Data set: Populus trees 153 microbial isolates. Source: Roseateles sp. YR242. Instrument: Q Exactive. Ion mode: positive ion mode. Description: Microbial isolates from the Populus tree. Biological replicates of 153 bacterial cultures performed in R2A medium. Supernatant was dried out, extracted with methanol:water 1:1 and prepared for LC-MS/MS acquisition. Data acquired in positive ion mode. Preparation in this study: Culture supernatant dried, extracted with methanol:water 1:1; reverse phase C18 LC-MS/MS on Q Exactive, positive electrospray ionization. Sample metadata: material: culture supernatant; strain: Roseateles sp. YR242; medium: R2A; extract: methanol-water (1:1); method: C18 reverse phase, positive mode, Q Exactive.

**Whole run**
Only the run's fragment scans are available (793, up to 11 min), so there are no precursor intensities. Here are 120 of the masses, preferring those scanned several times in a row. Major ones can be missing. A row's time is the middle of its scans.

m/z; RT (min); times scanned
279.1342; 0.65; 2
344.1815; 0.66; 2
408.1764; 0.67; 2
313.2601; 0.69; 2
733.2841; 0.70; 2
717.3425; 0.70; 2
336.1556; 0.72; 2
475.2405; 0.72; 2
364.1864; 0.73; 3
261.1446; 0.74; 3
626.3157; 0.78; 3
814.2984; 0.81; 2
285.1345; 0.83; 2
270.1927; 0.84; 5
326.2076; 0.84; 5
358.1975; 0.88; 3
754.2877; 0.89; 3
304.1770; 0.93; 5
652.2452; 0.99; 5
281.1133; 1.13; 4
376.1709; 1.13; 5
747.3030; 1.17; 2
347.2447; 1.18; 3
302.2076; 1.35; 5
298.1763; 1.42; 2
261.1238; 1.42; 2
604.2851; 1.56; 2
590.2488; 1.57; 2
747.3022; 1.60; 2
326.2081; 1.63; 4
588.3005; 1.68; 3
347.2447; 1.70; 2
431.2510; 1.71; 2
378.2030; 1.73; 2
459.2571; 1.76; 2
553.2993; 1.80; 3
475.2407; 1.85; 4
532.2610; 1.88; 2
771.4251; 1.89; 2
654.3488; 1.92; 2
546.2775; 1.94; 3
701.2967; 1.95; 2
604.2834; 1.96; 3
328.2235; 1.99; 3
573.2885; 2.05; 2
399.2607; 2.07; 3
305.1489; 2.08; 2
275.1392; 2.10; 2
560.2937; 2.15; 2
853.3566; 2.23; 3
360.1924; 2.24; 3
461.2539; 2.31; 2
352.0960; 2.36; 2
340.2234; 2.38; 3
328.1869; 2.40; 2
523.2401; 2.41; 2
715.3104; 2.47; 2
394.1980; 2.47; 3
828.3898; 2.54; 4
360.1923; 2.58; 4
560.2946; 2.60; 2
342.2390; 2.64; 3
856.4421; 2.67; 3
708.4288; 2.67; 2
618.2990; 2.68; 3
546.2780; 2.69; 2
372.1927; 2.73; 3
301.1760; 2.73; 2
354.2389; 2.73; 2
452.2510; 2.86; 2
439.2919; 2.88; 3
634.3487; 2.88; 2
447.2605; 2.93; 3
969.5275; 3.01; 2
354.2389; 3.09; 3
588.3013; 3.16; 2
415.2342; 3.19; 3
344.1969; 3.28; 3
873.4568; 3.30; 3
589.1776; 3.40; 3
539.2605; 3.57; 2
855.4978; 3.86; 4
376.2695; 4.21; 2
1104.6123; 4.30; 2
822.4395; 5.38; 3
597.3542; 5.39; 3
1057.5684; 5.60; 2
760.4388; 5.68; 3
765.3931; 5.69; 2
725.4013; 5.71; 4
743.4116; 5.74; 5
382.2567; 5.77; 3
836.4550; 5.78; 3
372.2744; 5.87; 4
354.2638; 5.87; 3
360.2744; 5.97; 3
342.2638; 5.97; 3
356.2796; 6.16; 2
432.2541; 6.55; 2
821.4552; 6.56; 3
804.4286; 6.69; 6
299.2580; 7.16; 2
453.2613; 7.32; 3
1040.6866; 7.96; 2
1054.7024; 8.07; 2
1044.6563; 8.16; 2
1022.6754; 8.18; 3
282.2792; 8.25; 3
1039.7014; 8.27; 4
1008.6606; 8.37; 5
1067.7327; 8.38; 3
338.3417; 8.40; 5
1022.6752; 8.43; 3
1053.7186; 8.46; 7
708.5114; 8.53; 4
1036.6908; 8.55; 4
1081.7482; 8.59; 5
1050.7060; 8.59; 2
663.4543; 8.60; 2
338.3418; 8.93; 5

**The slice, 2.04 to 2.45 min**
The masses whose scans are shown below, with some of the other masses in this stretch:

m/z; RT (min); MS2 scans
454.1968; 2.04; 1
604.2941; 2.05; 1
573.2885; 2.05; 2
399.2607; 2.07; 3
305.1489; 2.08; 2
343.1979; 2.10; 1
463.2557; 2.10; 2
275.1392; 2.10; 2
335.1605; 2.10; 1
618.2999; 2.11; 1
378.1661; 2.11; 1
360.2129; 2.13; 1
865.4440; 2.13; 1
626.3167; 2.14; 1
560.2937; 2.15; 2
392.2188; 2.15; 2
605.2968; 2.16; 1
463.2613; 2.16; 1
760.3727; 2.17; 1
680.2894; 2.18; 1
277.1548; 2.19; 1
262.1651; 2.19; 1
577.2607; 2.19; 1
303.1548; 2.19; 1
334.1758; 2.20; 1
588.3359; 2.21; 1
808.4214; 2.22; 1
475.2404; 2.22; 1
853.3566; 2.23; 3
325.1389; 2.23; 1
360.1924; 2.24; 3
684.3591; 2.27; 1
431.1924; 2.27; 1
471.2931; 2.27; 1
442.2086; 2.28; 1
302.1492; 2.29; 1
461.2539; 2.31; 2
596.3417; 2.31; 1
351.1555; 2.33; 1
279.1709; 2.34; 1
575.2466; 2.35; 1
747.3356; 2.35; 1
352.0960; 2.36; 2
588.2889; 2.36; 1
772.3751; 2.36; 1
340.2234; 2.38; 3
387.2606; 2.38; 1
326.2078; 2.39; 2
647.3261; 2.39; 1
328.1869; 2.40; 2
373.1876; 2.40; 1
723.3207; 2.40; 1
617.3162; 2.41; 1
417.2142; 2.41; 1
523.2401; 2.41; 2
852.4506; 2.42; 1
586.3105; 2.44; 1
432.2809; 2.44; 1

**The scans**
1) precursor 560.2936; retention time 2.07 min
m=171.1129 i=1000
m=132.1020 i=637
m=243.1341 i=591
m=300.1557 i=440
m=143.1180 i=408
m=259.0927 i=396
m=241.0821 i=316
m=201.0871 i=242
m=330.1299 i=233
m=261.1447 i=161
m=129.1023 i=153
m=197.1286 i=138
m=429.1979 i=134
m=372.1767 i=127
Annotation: Ion formula probably C24H42N5O10+. This scan alone may not settle the call. Confidence 0.71.
Fragment ions: 429.1979 C18H29N4O8+ loss of C6H13NO2; 372.1767 C16H26N3O7+ loss of C8H16N2O3; 330.1299 C13H20N3O7+; 300.1557 C13H22N3O5+; 261.1447 C11H21N2O5+; 259.0927 C10H15N2O6+; 243.1341 C11H19N2O4+; 241.0821 C10H13N2O5+; 201.0871 C8H13N2O4+; 197.1286 C10H17N2O2+; 171.1129 C8H15N2O2+; 143.1180 C7H15N2O+; 132.1020 C6H14NO2+

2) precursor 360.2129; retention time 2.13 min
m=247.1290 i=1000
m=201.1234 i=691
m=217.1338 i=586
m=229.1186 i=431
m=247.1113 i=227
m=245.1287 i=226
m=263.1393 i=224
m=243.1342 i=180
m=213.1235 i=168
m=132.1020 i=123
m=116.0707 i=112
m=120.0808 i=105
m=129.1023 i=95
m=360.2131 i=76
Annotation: Ion C16H30N3O6+, likely [M+H]+ of C16H29N3O6; structure open. Confidence 0.97.
Fragment ions: 360.2131 C16H30N3O6+ precursor; 263.1393 C14H19N2O3+; 247.1290 C10H19N2O5+ loss of C6H11NO; 245.1287 C14H17N2O2+; 243.1342 C11H19N2O4+ loss of C5H11NO2; 229.1186 C10H17N2O4+ loss of C6H13NO2; 217.1338 C13H17N2O+; 213.1235 C10H17N2O3+ loss of C6H13NO3; 201.1234 C9H17N2O3+ loss of C7H13NO3; 132.1020 C6H14NO2+; 116.0707 C5H10NO2+

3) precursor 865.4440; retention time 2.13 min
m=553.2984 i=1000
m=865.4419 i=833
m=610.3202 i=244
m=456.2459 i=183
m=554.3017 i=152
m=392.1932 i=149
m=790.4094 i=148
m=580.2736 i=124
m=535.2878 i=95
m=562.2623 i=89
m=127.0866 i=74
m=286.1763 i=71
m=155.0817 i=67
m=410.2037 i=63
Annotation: Ion formula probably C38H61N10O13+. Confidence 0.64.
Fragment ions: 865.4419 C38H61N10O13+ precursor; 790.4094 C36H56N9O11+ loss of C2H5NO2; 286.1763 C13H24N3O4+; 155.0817 C7H11N2O2+; 127.0866 C6H11N2O+

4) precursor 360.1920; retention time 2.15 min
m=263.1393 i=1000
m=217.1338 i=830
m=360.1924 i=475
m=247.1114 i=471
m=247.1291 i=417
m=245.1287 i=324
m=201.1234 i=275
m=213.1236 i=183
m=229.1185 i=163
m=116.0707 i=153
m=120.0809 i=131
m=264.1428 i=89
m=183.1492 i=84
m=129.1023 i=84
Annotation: Tentatively Pro-Pro-Phe, O=C(O)C(Cc1ccccc1)NC(=O)C1CCCN1C(=O)C1CCCN1 or a related isomer (C19H25N3O4, [M+H]+). Confidence 0.52. Likely class: Polypeptides.
Fragment ions: 360.1924 C19H26N3O4+ precursor; 263.1393 C14H19N2O3+ loss of C5H7NO; 247.1114 C18H15O+; 245.1287 C14H17N2O2+ loss of C5H9NO2; 229.1185 C10H17N2O4+ loss of C9H9N; 217.1338 C13H17N2O+ loss of C6H9NO3; 213.1236 C10H17N2O3+ loss of C9H9NO; 201.1234 C9H17N2O3+ loss of C10H9NO; 183.1492 C10H19N2O+ loss of C9H7NO3; 116.0707 C5H10NO2+

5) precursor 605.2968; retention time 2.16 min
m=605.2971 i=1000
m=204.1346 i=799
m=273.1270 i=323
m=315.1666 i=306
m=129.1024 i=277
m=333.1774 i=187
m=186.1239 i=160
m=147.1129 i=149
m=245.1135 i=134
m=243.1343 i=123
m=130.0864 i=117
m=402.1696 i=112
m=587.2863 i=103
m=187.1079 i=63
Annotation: Losses from the precursor: H2O to 587.2863. Fragments with one fitting formula: 147.1129 C6H15N2O2+, 130.0864 C6H12NO2+. Candidate ion formulas, none certain: C33H41N4O7+ 0.28. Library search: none.

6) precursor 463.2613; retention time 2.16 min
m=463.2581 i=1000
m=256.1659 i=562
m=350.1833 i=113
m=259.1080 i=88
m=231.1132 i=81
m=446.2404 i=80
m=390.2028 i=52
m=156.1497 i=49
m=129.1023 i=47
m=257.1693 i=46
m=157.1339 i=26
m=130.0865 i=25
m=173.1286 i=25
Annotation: Fragments with one fitting formula: 156.1497 C8H18N3+. No confident formula. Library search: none.

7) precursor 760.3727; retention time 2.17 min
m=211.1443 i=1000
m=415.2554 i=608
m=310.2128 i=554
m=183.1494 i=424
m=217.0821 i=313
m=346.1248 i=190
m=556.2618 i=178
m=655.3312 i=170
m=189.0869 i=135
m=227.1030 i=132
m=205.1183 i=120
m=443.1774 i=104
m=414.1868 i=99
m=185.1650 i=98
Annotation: Ion formula probably C32H54N7O14+. This ion alone may not settle the call. Confidence 0.56.
Fragment ions: 655.3312 C29H47N6O11+ loss of C3H7NO3; 310.2128 C16H28N3O3+; 227.1030 C10H15N2O4+; 217.0821 C8H13N2O5+; 211.1443 C11H19N2O2+; 205.1183 C8H17N2O4+; 189.0869 C7H13N2O4+; 185.1650 C10H21N2O+; 183.1494 C10H19N2O+

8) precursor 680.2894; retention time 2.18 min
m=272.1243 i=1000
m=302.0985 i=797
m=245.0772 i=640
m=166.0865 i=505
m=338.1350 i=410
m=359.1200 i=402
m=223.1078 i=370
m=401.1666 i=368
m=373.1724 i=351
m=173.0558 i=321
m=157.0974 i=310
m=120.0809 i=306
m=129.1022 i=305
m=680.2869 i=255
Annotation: Ion formula probably C32H43N5NaO10+. This ion alone may not settle the call. Confidence 0.81.
Fragment ions: 680.2869 C32H43N5NaO10+ precursor; 401.1666 C16H25N4O8+; 359.1200 C13H19N4O8+; 338.1350 C15H20N3O6+; 302.0985 C11H16N3O7+; 272.1243 C11H18N3O5+; 245.0772 C9H13N2O6+; 223.1078 C11H15N2O3+; 173.0558 C6H9N2O4+; 166.0865 C9H12NO2+; 157.0974 C7H13N2O2+

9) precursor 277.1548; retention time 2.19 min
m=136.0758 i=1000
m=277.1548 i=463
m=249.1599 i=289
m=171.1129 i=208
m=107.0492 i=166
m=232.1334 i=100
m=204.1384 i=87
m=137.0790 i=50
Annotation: Ion formula C15H21N2O3+; adduct and structure open. Confidence 1.00. Likely class: Carboxylic acids and derivatives.
Fragment ions: 277.1548 C15H21N2O3+ precursor; 249.1599 C14H21N2O2+ loss of CO; 232.1334 C14H18NO2+ loss of CH3NO; 204.1384 C13H18NO+ loss of C2H3NO2; 171.1129 C8H15N2O2+ loss of C7H6O; 136.0758 C8H10NO+ loss of C7H11NO2; 107.0492 C7H7O+ loss of C8H14N2O2

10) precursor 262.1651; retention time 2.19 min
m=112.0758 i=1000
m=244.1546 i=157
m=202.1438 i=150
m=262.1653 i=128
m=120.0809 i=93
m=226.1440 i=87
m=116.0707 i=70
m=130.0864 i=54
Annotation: Ion C12H24NO5+, likely [M+H]+ of C12H23NO5; structure open. Confidence 0.91.
Fragment ions: 262.1653 C12H24NO5+ precursor; 244.1546 C12H22NO4+ loss of H2O; 226.1440 C12H20NO3+ loss of 2 H2O; 202.1438 C10H20NO3+ loss of C2H4O2; 130.0864 C6H12NO2+ loss of C6H12O3; 116.0707 C5H10NO2+ loss of C7H14O3; 112.0758 C6H10NO+ loss of C6H14O4

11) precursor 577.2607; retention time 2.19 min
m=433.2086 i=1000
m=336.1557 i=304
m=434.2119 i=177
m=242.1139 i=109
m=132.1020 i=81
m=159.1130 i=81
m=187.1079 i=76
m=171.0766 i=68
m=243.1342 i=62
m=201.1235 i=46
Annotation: Fragments with one fitting formula: 171.0766 C7H11N2O3+, 159.1130 C7H15N2O2+, 132.1020 C6H14NO2+. No confident formula. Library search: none.

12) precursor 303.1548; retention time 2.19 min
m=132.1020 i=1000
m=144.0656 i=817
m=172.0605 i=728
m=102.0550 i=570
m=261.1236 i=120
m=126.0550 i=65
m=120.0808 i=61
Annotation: Ion C13H23N2O6+, likely [M+H]+ of C13H22N2O6; structure open. Confidence 1.00.
Fragment ions: 172.0605 C7H10NO4+ loss of C6H13NO2; 144.0656 C6H10NO3+ loss of C7H13NO3; 132.1020 C6H14NO2+ loss of C7H9NO4; 126.0550 C6H8NO2+ loss of C7H15NO4; 102.0550 C4H8NO2+

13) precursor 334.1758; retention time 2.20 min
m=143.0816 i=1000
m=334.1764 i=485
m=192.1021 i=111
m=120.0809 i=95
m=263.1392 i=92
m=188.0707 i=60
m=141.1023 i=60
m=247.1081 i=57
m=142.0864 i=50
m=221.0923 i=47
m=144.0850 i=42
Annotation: Ion formula probably C17H24N3O4+. Confidence 0.63.
Fragment ions: 334.1764 C17H24N3O4+ precursor; 263.1392 C14H19N2O3+ loss of C3H5NO; 247.1081 C13H15N2O3+ loss of C4H9NO; 221.0923 C11H13N2O3+ loss of C6H11NO; 192.1021 C11H14NO2+ loss of C6H10N2O2; 188.0707 C11H10NO2+ loss of C6H14N2O2; 143.0816 C6H11N2O2+ loss of C11H13NO2; 142.0864 C7H12NO2+ loss of C10H12N2O2; 141.1023 C7H13N2O+ loss of C10H11NO3

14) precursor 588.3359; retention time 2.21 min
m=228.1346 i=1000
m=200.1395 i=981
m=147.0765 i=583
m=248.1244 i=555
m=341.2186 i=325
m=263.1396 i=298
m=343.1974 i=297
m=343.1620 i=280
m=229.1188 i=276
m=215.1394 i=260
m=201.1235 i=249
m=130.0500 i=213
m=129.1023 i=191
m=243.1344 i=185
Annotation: Ion formula probably C25H46N7O9+. Confidence 0.63.
Fragment ions: 343.1620 C14H23N4O6+; 263.1396 C14H19N2O3+; 248.1244 C9H18N3O5+; 243.1344 C11H19N2O4+; 228.1346 C10H18N3O3+; 215.1394 C10H19N2O3+; 201.1235 C9H17N2O3+; 200.1395 C9H18N3O2+; 147.0765 C5H11N2O3+; 130.0500 C5H8NO3+

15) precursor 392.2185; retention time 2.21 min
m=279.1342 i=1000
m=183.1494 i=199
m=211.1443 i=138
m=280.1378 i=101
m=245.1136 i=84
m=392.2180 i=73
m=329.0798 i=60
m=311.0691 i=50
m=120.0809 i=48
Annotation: Tentatively Ile-Pro-Tyr, CCC(C)C(N)C(=O)N1CCCC1C(=O)NC(Cc1ccc(O)cc1)C(=O)O or a related isomer (C20H29N3O5, [M+H]+). Confidence 0.52. Likely class: Carboxylic acids and derivatives.
Fragment ions: 392.2180 C20H30N3O5+ precursor; 279.1342 C14H19N2O4+ loss of C6H11NO; 245.1136 C10H17N2O5+ loss of C10H13N; 211.1443 C11H19N2O2+ loss of C9H11NO3; 183.1494 C10H19N2O+
Candidates for C20H29N3O5 [M+H]+, with the chance of each: Ile-Pro-Tyr, CCC(C)C(N)C(=O)N1CCCC1C(=O)NC(Cc1ccc(O)cc1)C(=O)O 16%; Leu-Pro-Tyr, CC(C)CC(N)C(=O)N1CCCC1C(=O)NC(Cc1ccc(O)cc1)C(=O)O 11%; none of these 73%

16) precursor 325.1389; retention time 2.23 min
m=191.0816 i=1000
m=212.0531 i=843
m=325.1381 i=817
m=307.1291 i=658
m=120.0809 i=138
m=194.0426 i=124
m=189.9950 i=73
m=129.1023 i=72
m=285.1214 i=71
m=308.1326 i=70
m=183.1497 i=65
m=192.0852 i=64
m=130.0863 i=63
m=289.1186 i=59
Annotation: [M+H]+ of C15H20N2O6; probably Quinoxalinedione + 2Methyl +, Cc1cc2[nH]c(=O)c(=O)n(CC(O)C(O)C(O)CO)c2cc1C or a near isomer. This scan alone may not settle the call. Confidence 0.77.
Fragment ions: 325.1381 C15H21N2O6+ precursor; 307.1291 C15H19N2O5+ loss of H2O; 289.1186 C15H17N2O4+ loss of 2 H2O; 191.0816 C10H11N2O2+ loss of C5H10O4; 130.0863 C6H12NO2+ loss of C9H9NO4
Candidates for C15H20N2O6 [M+H]+, with the chance of each: Quinoxalinedione + 2Methyl +, Cc1cc2[nH]c(=O)c(=O)n(CC(O)C(O)C(O)CO)c2cc1C 46%; CC1NC(=O)c2ccccc2N(CC(O)C(O)C(O)CO)C1=O 3%; Cc1cc2[nH]c(=O)c(=O)[nH]c2c(CC(O)C(O)C(O)CO)c1C 3%; none of these 48%

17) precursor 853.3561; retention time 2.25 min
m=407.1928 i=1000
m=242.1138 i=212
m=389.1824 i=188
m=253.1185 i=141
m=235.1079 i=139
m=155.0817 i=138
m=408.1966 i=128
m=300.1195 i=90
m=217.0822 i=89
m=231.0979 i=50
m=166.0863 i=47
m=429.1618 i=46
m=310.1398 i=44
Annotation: Ion formula probably C36H53N8O16+. Confidence 0.53.
Fragment ions: 310.1398 C14H20N3O5+; 253.1185 C12H17N2O4+; 242.1138 C10H16N3O4+; 235.1079 C12H15N2O3+; 231.0979 C9H15N2O5+; 217.0822 C8H13N2O5+; 166.0863 C9H12NO2+; 155.0817 C7H11N2O2+

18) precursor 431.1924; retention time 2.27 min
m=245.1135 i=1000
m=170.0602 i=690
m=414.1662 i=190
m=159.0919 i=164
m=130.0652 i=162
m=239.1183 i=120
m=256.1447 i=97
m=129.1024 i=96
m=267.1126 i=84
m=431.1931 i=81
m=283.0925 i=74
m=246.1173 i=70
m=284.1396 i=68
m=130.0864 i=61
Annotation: Ion formula C21H27N4O6+; adduct and structure open. Confidence 1.00.
Fragment ions: 431.1931 C21H27N4O6+ precursor; 414.1662 C21H24N3O6+ loss of NH3; 284.1396 C16H18N3O2+ loss of C5H9NO4; 283.0925 C12H15N2O6+ loss of C9H12N2; 267.1126 C16H15N2O2+ loss of C5H12N2O4; 256.1447 C15H18N3O+ loss of C6H9NO5; 245.1135 C10H17N2O5+ loss of C11H10N2O; 239.1183 C15H15N2O+ loss of C6H12N2O5; 170.0602 C11H8NO+; 159.0919 C10H11N2+; 130.0864 C6H12NO2+; 130.0652 C9H8N+

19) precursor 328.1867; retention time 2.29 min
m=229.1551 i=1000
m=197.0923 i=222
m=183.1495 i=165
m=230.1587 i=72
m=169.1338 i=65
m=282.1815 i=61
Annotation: Ion C15H26N3O5+, likely [M+H]+ of C15H25N3O5; structure open. Confidence 0.99. Likely class: Polypeptides.
Fragment ions: 282.1815 C14H24N3O3+ loss of CH2O2; 229.1551 C11H21N2O3+ loss of C4H5NO2; 197.0923 C9H13N2O3+ loss of C6H13NO2; 183.1495 C10H19N2O+ loss of C5H7NO4; 169.1338 C9H17N2O+ loss of C6H9NO4
Candidates for C15H25N3O5 [M+H]+, with the chance of each: CCC(C)C(NC(=O)C1CCCN1C(=O)CNC(C)=O)C(=O)O (in silico) 14%; none of these 86%

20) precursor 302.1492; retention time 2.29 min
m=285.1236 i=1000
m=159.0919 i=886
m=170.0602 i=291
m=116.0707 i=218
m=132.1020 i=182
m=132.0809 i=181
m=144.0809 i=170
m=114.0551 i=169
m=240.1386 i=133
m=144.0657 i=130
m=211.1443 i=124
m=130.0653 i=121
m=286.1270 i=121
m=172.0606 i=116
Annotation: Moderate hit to trp-pro, NC(Cc1c[nH]c2ccccc12)C(=O)N1CCCC1C(=O)O; C16H19N3O3 as [M+H]+. The formula is firmer than the structure. Class: Carboxylic acids and derivatives.
Fragment ions: 285.1236 C16H17N2O3+ loss of NH3; 170.0602 C11H8NO+ loss of C5H12N2O2; 159.0919 C10H11N2+ loss of C6H9NO3; 144.0809 C10H10N+ loss of C6H10N2O3; 132.0809 C9H10N+ loss of C7H10N2O3

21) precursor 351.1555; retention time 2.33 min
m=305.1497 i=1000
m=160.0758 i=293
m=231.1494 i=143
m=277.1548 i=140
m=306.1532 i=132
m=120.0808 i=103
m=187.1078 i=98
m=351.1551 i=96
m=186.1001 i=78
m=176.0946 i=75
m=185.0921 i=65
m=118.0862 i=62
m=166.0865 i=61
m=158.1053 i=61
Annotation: Ion C17H23N2O6+, likely [M+H]+ of C17H22N2O6; structure open. Confidence 0.81.
Fragment ions: 351.1551 C17H23N2O6+ precursor; 305.1497 C16H21N2O4+ loss of CH2O2; 277.1548 C15H21N2O3+ loss of C2H2O3; 231.1494 C14H19N2O+ loss of C3H4O5; 187.1078 C8H15N2O3+ loss of C9H8O3; 185.0921 C8H13N2O3+ loss of C9H10O3; 166.0865 C9H12NO2+ loss of C8H11NO4; 160.0758 C10H10NO+ loss of C7H13NO5; 118.0862 C5H12NO2+

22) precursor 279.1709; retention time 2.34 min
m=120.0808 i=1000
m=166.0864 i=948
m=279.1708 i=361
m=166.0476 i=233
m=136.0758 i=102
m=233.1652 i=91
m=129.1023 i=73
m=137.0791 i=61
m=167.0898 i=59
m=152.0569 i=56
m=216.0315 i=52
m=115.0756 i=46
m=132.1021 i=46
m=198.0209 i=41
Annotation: Ion formula C15H23N2O3+; adduct and structure open. Possibly formed in the source. Confidence 1.00.
Fragment ions: 279.1708 C15H23N2O3+ precursor; 233.1652 C14H21N2O+ loss of CH2O2; 166.0864 C9H12NO2+ loss of C6H11NO; 136.0758 C8H10NO+ loss of C7H13NO2; 132.1021 C6H14NO2+ loss of C9H9NO; 115.0756 C6H11O2+ loss of C9H12N2O

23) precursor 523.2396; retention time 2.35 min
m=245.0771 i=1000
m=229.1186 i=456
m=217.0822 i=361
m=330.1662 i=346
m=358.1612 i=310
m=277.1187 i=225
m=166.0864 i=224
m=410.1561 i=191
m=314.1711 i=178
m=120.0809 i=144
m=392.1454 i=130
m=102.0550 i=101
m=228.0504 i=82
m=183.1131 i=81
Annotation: Ion C24H35N4O9+, likely [M+H]+ of C24H34N4O9; structure open. Confidence 1.00.
Fragment ions: 410.1561 C18H24N3O8+ loss of C6H11NO; 392.1454 C18H22N3O7+ loss of C6H13NO2; 358.1612 C15H24N3O7+ loss of C9H11NO2; 330.1662 C14H24N3O6+ loss of C10H11NO3; 314.1711 C14H24N3O5+; 277.1187 C14H17N2O4+; 245.0771 C9H13N2O6+; 229.1186 C10H17N2O4+; 228.0504 C9H10NO6+; 217.0822 C8H13N2O5+; 183.1131 C9H15N2O2+; 166.0864 C9H12NO2+; 102.0550 C4H8NO2+

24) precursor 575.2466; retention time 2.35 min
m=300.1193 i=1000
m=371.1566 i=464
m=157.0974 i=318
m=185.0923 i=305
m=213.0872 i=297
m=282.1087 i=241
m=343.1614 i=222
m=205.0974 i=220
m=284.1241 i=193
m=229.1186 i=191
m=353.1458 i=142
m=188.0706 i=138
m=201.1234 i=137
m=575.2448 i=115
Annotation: Ion C26H35N6O9+, likely [M+H]+ of C26H34N6O9; structure open. Confidence 1.00. Likely class: Polypeptides.
Fragment ions: 575.2448 C26H35N6O9+ precursor; 371.1566 C15H23N4O7+; 353.1458 C15H21N4O6+; 343.1614 C14H23N4O6+; 300.1193 C12H18N3O6+; 284.1241 C12H18N3O5+; 282.1087 C12H16N3O5+; 229.1186 C10H17N2O4+; 213.0872 C9H13N2O4+; 205.0974 C11H13N2O2+; 201.1234 C9H17N2O3+; 188.0706 C11H10NO2+; 185.0923 C8H13N2O3+; 157.0974 C7H13N2O2+
Candidates for C26H34N6O9 [M+H]+, with the chance of each: CC(NC(=O)C(CC(=O)O)NC(=O)C1CCCN1C(=O)C(N)CO)C(=O)NC(Cc1c[nH]c2ccccc12)C(=O)O (in silico) 16%; none of these 84%

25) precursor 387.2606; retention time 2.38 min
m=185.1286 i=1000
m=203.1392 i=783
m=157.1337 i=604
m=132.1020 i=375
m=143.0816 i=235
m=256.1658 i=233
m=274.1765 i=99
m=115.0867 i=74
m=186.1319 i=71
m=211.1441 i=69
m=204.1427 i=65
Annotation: Ion C18H35N4O5+, likely [M+H]+ of C18H34N4O5; structure open. Confidence 0.96.
Fragment ions: 274.1765 C12H24N3O4+ loss of C6H11NO; 256.1658 C12H22N3O3+ loss of C6H13NO2; 211.1441 C11H19N2O2+ loss of C7H16N2O3; 203.1392 C9H19N2O3+ loss of C9H16N2O2; 185.1286 C9H17N2O2+; 157.1337 C8H17N2O+; 143.0816 C6H11N2O2+; 132.1020 C6H14NO2+; 115.0867 C5H11N2O+

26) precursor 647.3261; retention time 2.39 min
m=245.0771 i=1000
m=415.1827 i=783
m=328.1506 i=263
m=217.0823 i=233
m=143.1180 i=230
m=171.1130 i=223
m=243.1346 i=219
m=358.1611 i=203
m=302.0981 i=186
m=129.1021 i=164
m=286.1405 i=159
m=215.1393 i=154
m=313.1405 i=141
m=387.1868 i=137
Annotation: Fragments with one fitting formula: 171.1130 C8H15N2O2+, 143.1180 C7H15N2O+. No confident formula. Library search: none.

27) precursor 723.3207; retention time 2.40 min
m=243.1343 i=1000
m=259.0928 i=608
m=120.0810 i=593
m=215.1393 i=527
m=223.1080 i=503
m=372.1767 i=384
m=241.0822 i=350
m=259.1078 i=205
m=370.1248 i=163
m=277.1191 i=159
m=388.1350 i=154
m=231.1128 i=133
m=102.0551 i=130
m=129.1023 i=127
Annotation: Fragments with one fitting formula: 102.0551 C4H8NO2+. No confident formula. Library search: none.

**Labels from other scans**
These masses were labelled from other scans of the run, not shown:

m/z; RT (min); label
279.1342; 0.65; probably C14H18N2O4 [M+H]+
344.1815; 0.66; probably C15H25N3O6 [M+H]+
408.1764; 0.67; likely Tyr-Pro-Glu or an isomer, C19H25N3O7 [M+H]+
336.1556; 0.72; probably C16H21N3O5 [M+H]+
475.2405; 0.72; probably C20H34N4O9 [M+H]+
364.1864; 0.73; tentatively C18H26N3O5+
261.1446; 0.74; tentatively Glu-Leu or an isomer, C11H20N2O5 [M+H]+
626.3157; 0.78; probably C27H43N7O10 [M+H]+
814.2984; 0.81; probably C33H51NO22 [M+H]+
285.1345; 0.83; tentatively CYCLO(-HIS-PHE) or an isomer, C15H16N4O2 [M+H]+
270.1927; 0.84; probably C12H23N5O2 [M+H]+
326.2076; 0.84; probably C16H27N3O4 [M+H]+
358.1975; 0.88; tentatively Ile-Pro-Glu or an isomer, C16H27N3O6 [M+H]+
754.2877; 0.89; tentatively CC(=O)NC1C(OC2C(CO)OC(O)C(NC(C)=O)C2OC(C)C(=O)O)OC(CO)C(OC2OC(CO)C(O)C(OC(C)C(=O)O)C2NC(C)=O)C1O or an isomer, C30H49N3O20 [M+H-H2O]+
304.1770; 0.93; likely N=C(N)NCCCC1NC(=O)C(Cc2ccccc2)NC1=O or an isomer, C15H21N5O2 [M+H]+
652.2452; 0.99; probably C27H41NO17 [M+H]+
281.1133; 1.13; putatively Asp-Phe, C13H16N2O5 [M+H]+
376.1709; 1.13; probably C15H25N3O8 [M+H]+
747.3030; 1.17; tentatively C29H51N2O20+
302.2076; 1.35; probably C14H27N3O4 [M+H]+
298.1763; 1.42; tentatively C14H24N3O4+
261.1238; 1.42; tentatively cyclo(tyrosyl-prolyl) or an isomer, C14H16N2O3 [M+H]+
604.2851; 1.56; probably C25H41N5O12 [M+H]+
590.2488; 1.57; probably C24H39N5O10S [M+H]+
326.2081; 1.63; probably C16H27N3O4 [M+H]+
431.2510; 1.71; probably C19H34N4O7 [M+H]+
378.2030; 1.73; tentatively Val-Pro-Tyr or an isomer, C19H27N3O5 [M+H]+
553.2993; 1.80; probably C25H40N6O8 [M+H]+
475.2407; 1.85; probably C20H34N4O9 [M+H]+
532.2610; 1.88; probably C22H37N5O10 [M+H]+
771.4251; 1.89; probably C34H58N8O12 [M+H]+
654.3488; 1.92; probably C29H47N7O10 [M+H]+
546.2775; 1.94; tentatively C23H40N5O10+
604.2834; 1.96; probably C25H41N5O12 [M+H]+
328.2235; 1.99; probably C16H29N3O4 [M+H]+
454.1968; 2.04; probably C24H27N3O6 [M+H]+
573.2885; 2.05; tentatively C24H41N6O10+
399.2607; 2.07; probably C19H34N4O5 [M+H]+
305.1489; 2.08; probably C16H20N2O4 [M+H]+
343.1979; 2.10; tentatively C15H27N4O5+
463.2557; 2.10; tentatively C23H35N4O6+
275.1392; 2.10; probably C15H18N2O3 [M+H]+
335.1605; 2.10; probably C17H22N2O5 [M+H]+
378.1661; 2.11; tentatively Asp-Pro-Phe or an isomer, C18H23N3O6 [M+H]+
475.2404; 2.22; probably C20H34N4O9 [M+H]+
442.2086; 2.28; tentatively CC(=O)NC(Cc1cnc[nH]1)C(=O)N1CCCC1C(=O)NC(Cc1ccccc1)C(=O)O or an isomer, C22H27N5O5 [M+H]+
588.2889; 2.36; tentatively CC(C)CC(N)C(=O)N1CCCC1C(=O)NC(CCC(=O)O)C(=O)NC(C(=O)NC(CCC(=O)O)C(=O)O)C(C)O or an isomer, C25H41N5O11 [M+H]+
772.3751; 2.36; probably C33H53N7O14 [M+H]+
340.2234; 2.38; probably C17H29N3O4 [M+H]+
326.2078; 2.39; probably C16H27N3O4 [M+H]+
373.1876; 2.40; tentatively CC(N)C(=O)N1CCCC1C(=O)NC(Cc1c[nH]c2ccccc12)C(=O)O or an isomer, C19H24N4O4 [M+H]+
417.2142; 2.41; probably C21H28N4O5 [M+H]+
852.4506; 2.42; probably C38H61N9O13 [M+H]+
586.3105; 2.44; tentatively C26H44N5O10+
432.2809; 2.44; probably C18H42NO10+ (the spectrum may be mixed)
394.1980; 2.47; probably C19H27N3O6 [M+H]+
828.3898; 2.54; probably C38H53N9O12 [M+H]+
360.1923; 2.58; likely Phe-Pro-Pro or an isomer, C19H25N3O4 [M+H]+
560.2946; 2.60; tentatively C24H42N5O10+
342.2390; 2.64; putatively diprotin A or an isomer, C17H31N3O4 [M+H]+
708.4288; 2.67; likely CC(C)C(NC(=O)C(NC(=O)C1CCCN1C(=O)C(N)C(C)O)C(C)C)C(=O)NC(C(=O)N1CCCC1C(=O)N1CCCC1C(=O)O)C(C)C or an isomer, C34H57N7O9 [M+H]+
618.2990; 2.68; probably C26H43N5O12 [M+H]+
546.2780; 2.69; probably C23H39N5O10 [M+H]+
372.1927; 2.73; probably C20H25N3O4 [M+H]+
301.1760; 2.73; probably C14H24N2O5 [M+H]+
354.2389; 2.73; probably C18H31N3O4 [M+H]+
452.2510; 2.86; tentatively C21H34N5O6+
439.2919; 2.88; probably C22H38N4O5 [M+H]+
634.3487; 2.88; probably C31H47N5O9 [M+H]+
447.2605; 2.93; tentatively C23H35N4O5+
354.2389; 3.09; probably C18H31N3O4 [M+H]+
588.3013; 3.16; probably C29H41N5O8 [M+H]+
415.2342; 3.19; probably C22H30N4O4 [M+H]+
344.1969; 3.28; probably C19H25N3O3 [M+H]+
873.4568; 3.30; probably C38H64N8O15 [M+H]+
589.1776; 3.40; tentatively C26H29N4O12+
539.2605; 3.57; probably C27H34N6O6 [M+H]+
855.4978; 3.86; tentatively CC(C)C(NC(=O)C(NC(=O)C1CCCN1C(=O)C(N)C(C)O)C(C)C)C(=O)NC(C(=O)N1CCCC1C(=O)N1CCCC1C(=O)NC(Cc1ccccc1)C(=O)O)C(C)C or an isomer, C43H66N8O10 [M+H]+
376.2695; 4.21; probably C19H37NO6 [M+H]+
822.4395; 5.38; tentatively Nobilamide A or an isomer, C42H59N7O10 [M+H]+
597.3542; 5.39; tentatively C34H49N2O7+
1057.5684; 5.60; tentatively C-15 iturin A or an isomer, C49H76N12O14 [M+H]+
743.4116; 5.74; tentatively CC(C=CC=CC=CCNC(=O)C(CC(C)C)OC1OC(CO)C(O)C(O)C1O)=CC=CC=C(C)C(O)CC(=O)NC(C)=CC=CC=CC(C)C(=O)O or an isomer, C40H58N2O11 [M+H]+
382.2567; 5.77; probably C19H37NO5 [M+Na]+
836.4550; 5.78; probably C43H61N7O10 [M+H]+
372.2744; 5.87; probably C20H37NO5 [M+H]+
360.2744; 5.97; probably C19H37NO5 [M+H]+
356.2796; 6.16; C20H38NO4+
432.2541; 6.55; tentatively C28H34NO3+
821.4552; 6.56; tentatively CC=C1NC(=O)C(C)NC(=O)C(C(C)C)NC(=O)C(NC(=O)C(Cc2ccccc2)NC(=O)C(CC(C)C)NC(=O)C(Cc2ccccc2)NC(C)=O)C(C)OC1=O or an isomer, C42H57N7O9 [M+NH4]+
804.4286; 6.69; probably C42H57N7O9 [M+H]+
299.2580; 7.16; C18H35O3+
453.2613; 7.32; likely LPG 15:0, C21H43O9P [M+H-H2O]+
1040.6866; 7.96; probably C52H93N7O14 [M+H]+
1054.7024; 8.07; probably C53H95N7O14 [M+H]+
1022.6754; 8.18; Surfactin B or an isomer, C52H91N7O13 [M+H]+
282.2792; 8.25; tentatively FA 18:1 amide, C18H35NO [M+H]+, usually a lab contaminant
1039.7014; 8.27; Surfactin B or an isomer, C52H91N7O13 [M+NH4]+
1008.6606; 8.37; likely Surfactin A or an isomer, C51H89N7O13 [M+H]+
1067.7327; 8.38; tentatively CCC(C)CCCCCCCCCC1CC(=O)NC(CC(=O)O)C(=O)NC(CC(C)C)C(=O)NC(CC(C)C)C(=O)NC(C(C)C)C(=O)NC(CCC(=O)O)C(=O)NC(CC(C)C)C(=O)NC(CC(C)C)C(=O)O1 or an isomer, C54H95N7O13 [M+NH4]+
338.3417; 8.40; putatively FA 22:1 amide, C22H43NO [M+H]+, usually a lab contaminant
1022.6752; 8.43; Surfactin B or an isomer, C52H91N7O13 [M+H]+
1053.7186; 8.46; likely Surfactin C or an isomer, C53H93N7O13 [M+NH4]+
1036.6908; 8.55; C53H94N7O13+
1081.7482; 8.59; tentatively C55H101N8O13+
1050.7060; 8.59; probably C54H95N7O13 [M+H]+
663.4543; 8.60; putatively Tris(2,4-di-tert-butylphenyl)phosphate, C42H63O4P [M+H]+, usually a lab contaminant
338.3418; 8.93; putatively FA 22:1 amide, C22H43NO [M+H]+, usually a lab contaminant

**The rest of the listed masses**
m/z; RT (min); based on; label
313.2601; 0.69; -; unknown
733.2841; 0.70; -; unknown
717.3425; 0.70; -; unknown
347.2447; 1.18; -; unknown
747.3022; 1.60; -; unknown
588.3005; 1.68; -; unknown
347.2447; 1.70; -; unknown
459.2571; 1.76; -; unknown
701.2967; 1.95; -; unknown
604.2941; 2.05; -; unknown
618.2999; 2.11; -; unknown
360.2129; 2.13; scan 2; probably C16H29N3O6 [M+H]+
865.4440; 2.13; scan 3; tentatively C38H61N10O13+
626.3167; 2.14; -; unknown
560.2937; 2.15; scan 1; tentatively C24H42N5O10+
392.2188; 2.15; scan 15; tentatively Ile-Pro-Tyr or an isomer, C20H29N3O5 [M+H]+
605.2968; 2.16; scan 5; unknown
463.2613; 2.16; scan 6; unknown
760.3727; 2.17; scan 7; tentatively C32H54N7O14+
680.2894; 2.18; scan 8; tentatively C32H43N5NaO10+
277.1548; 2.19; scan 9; C15H21N2O3+
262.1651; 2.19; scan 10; probably C12H23NO5 [M+H]+
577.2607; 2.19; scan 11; unknown
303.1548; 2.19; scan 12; probably C13H22N2O6 [M+H]+
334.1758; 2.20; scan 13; tentatively C17H24N3O4+
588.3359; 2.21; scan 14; tentatively C25H46N7O9+
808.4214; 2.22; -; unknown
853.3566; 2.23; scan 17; tentatively C36H53N8O16+
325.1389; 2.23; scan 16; likely Quinoxalinedione + 2Methyl + or an isomer, C15H20N2O6 [M+H]+
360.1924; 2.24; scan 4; tentatively Pro-Pro-Phe or an isomer, C19H25N3O4 [M+H]+
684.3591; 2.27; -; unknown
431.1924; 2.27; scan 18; C21H27N4O6+
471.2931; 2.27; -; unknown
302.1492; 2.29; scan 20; tentatively trp-pro or an isomer, C16H19N3O3 [M+H]+
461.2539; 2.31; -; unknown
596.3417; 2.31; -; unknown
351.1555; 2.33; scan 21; probably C17H22N2O6 [M+H]+
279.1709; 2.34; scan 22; C15H23N2O3+
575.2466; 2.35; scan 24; probably C26H34N6O9 [M+H]+
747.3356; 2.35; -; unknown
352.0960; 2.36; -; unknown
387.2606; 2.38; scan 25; probably C18H34N4O5 [M+H]+
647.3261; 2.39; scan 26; unknown
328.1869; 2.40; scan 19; probably C15H25N3O5 [M+H]+
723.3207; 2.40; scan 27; unknown
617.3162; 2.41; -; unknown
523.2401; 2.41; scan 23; probably C24H34N4O9 [M+H]+
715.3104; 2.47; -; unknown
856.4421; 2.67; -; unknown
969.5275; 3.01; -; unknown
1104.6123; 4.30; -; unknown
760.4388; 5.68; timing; probably [M+NH4]+ of the molecule that gives 743.4116 (C40H58N2O11)
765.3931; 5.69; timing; probably [M+Na]+ of the molecule that gives 743.4116 (C40H58N2O11)
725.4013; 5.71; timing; probably [M+H-H2O]+ of the molecule that gives 743.4116 (C40H58N2O11)
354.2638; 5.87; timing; probably [M+H-H2O]+ of the molecule that gives 372.2744 (C20H37NO5)
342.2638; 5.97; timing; probably [M+H-H2O]+ of the molecule that gives 360.2744 (C19H37NO5)
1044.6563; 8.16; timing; probably [M+Na]+ of the molecule that gives 1022.6754 (Surfactin B or an isomer)
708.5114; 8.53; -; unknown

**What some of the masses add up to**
- At 5.74 min, 4 masses probably come from one molecule, tentatively CC(C=CC=CC=CCNC(=O)C(CC(C)C)OC1OC(CO)C(O)C(O)C1O)=CC=CC=C(C)C(O)CC(=O)NC(C)=CC=CC=CC(C)C(=O)O or an isomer (C40H58N2O11): 743.4116 [M+H]+, 765.3931 [M+Na]+, 760.4388 [M+NH4]+ and 725.4013 [M+H-H2O]+.
- At 5.87 min, 2 masses probably come from one molecule, C20H37NO5: 372.2744 [M+H]+ and 354.2638 [M+H-H2O]+.
- At 5.97 min, 2 masses probably come from one molecule, C19H37NO5: 360.2744 [M+H]+ and 342.2638 [M+H-H2O]+.
- At 8.18 min, 2 masses probably come from one molecule, Surfactin B or an isomer (C52H91N7O13): 1022.6754 [M+H]+ and 1044.6563 [M+Na]+.